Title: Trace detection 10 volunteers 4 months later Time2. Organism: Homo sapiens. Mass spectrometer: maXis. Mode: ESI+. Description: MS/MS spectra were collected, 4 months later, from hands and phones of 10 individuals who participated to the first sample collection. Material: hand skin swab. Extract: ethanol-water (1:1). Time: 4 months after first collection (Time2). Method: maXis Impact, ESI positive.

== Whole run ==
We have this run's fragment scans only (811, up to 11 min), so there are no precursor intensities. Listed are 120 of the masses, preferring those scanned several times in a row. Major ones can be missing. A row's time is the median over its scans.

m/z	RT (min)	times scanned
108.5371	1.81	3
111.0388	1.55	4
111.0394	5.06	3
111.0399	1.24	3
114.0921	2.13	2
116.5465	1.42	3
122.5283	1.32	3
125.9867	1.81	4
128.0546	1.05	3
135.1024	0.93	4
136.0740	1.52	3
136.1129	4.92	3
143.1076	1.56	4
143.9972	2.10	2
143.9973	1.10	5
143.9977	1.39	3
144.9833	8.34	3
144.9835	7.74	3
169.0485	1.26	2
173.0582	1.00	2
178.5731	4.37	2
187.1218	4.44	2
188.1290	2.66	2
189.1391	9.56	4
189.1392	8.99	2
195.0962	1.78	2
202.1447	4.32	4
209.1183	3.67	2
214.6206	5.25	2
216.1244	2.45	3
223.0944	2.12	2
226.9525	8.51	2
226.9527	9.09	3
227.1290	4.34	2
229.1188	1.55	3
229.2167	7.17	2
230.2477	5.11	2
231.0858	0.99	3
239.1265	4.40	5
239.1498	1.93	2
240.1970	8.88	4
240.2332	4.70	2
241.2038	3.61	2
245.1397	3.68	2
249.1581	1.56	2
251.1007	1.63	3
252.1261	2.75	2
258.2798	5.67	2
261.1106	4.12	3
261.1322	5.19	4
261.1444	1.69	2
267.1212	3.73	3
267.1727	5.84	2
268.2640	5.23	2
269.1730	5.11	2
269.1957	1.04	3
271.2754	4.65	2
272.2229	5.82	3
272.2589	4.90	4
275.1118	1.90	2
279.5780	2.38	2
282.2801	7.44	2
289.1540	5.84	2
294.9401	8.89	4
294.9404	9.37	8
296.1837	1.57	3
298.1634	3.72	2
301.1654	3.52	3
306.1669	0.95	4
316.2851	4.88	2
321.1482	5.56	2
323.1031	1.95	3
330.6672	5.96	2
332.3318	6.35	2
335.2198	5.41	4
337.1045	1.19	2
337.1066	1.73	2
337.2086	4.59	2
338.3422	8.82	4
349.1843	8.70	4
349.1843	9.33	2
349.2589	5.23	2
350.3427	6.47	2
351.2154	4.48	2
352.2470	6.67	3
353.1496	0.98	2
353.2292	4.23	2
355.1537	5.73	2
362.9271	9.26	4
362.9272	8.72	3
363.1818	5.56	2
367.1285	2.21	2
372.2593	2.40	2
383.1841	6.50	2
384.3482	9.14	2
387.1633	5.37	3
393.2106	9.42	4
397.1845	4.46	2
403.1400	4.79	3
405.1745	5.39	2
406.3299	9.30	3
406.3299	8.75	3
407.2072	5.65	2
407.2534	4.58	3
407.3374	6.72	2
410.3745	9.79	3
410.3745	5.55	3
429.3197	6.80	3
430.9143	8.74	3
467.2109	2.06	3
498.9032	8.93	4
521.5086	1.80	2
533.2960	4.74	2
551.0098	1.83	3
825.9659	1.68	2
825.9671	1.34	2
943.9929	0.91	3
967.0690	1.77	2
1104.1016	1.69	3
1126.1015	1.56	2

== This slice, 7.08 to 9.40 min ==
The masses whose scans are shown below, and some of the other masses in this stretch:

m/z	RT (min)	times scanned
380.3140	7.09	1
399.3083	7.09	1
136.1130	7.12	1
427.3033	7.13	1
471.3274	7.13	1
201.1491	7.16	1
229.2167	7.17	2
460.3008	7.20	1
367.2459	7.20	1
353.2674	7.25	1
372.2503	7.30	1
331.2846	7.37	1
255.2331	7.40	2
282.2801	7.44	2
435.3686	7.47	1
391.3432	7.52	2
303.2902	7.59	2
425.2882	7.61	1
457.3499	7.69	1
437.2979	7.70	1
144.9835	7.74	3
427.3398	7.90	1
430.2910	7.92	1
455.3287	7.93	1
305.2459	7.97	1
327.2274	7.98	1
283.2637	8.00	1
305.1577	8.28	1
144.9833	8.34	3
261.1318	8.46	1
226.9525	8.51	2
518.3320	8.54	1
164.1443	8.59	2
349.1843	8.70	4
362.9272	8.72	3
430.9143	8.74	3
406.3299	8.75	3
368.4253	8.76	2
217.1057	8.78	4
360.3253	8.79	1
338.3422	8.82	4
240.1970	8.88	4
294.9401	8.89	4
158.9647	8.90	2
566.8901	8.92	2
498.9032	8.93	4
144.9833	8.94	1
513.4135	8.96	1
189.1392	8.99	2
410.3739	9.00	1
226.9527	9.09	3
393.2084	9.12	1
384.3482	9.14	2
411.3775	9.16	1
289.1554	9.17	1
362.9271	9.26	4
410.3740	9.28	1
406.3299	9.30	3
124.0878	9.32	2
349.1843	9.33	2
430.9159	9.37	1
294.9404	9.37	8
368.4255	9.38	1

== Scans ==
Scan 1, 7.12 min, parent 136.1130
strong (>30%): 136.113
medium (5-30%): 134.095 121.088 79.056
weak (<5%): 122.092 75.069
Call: The ion is C9H14N+.

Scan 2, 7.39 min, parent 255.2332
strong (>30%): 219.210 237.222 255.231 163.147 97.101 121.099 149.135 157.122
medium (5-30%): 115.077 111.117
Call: The ion is C16H31O2+. Estimated probability 0.97.
Annotated peaks: 255.231 = C16H31O2+ (precursor) | 237.222 = C16H29O+ | 219.210 = C16H27+ | 157.122 = C9H17O2+ | 121.099 = C9H13+ | 111.117 = C8H15+ | 97.101 = C7H13+

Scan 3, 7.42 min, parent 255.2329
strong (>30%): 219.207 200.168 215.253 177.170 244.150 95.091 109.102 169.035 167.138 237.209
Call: Best ion formula, uncertain: C16H31O2+. Some main peaks are unassigned, so the spectrum may be mixed.

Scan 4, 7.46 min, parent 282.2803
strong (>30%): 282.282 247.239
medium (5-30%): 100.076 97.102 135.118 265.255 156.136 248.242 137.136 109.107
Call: Likely the lipid FA 18:1 amide (C18H35NO, [M+H]+).

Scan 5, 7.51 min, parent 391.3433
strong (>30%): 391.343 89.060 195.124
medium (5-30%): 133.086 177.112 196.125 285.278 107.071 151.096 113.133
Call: C22H47O5+; most likely C22H46O5 as [M+H]+. No structure assigned. Estimated probability 0.96.
Annotated peaks: 391.343 = C22H47O5+ (precursor) | 285.278 = C18H37O2+ | 195.124 = C8H19O5+ | 151.096 = C6H15O4+ | 113.133 = C8H17+ | 107.071 = C4H11O3+
Chance of each structure for C22H46O5 [M+H]+: 2-[2-[2-(2-tetradecoxyethoxy)ethoxy]ethoxy]ethanol, CCCCCCCCCCCCCCOCCOCCOCCOCCO (48%) | none of these (52%)

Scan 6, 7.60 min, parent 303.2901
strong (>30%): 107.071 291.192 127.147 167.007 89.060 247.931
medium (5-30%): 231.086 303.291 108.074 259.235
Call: The ion is C18H39O3+. This scan alone may not settle the call.

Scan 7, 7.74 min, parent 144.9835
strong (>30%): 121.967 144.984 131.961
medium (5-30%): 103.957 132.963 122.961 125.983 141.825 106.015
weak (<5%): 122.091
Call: Likely chromium adduct ion: CrC2H7NO3+. Estimated probability 0.86.

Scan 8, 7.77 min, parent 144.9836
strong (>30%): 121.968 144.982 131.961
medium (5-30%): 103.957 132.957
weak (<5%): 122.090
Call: Likely chromium adduct ion: CrC2H7NO3+. Estimated probability 0.86.

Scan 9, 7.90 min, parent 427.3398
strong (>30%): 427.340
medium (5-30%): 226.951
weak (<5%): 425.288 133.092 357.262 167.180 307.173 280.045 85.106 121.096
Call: Best ion formula, uncertain: C23H48NaO5+. Another ion of the same compound would help confirm this.

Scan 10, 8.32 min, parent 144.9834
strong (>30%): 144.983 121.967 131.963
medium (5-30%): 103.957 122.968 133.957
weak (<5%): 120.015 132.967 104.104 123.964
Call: Best ion formula, uncertain: C5H2N2NaS+. This scan alone may not settle the call. Some main peaks are unassigned, so the spectrum may be mixed.

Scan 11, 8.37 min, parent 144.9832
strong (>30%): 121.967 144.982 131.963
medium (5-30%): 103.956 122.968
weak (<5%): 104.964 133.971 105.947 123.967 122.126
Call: Best ion formula, uncertain: C5H2N2NaS+. This scan alone may not settle the call. Some main peaks are unassigned, so the spectrum may be mixed.

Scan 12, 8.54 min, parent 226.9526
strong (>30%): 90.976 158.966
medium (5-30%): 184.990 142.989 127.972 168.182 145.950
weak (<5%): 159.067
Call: Likely salt cluster ion. Estimated probability 0.80.

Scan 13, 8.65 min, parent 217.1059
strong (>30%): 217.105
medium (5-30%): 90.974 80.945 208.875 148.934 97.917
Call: Likely inorganic or metal-containing ion. This scan alone may not settle the call. Estimated probability 0.64.

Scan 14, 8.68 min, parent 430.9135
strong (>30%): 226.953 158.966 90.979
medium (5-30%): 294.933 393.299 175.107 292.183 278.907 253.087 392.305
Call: Likely salt cluster ion. This scan alone may not settle the call. Estimated probability 0.74.

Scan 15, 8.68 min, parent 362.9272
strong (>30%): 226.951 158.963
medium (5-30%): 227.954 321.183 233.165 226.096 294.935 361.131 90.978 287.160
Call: Likely salt cluster ion. Estimated probability 0.80.

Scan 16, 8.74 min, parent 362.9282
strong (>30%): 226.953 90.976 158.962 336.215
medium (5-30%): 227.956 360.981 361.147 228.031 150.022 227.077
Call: Likely salt cluster ion. Estimated probability 0.80.

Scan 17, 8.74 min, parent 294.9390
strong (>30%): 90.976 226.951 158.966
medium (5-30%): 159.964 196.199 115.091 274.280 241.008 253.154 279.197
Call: Likely salt cluster ion. Estimated probability 0.80.

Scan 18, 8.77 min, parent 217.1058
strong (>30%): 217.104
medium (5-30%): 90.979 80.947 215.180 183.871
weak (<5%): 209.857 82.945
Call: Likely inorganic or metal-containing ion. Estimated probability 0.80.

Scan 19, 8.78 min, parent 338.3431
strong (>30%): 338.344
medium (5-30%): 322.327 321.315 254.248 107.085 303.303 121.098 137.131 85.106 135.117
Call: The ion is C22H44NO+.

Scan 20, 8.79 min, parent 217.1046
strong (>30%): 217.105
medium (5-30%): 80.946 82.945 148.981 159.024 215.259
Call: Likely inorganic or metal-containing ion. This scan alone may not settle the call. Estimated probability 0.78.

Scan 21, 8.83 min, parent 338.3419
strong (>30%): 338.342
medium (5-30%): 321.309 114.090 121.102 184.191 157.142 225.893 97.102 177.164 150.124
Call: The ion is C22H44NO+. This scan alone may not settle the call.

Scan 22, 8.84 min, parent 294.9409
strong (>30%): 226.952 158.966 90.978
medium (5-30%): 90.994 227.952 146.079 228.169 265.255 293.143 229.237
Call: Likely salt cluster ion. Estimated probability 0.97.

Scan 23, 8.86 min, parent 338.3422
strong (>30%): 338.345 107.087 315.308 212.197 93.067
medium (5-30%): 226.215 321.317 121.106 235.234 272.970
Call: Best ion formula, uncertain: C22H44NO+. Some main peaks are unassigned, so the spectrum may be mixed.

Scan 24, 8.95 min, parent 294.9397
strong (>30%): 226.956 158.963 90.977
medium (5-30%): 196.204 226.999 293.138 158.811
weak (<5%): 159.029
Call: Likely salt cluster ion. Estimated probability 0.97.

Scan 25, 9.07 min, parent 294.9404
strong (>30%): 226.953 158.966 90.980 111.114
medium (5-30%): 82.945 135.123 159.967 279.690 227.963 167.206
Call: Likely salt cluster ion. Estimated probability 0.80.

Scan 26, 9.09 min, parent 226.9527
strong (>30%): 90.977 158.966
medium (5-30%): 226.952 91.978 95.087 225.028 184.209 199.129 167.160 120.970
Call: Likely salt cluster ion. Estimated probability 0.97.

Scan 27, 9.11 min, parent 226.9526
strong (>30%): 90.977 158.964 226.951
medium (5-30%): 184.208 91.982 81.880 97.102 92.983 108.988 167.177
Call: Likely salt cluster ion. This scan alone may not settle the call. Estimated probability 0.95.

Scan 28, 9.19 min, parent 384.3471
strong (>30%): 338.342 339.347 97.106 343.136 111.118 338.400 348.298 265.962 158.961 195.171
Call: The ion is C23H46NO3+.

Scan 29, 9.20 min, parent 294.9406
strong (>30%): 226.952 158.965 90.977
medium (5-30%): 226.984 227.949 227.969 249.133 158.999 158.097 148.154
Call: Likely salt cluster ion. Estimated probability 0.80.

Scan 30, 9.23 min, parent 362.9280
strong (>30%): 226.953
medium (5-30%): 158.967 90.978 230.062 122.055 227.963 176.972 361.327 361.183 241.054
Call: Likely salt cluster ion. Estimated probability 0.80.

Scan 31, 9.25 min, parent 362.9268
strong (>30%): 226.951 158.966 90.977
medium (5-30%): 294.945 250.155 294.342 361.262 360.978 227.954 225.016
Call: Likely salt cluster ion. Estimated probability 0.80.

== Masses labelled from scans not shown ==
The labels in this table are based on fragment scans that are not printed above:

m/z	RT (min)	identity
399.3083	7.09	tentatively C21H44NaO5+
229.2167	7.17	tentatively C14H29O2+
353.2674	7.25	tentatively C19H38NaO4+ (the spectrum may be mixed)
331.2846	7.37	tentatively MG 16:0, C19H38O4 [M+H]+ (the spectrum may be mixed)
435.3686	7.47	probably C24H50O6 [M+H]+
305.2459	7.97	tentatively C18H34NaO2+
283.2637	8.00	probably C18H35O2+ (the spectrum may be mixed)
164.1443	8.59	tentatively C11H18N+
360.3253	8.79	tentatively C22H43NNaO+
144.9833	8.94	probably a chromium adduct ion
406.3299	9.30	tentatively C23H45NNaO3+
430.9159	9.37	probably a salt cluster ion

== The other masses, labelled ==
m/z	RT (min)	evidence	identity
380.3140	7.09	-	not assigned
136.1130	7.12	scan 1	probably C9H14N+
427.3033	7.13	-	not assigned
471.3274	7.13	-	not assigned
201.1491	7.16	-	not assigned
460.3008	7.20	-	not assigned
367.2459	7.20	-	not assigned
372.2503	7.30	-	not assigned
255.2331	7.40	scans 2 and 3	C16H31O2+
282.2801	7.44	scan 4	likely FA 18:1 amide, C18H35NO [M+H]+, usually a lab contaminant
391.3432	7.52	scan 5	probably C22H46O5 [M+H]+
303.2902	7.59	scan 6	probably C18H39O3+
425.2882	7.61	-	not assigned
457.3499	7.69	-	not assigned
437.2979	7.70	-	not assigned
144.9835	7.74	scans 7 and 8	probably a chromium adduct ion
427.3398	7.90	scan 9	tentatively C23H48NaO5+
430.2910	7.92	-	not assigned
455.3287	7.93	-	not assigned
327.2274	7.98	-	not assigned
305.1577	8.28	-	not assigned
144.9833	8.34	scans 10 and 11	tentatively C5H2N2NaS+ (the spectrum may be mixed)
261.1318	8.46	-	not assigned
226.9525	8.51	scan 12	probably a salt cluster ion
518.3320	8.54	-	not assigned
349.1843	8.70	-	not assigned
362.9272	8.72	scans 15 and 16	probably a salt cluster ion
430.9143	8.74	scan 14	probably a salt cluster ion
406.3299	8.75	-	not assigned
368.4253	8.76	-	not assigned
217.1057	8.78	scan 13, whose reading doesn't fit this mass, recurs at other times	not assigned (perhaps background, or a peak's tail)
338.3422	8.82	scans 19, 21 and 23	probably C22H44NO+
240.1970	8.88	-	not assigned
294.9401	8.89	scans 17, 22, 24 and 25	probably a salt cluster ion
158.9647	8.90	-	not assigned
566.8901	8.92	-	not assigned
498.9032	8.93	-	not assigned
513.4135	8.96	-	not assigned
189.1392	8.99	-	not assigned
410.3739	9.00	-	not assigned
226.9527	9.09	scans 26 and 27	probably a salt cluster ion
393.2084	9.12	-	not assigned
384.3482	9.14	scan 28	probably C23H46NO3+
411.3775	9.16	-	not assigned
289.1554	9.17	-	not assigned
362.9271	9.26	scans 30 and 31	probably a salt cluster ion
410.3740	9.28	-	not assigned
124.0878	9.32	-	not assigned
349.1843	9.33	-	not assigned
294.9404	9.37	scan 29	probably a salt cluster ion
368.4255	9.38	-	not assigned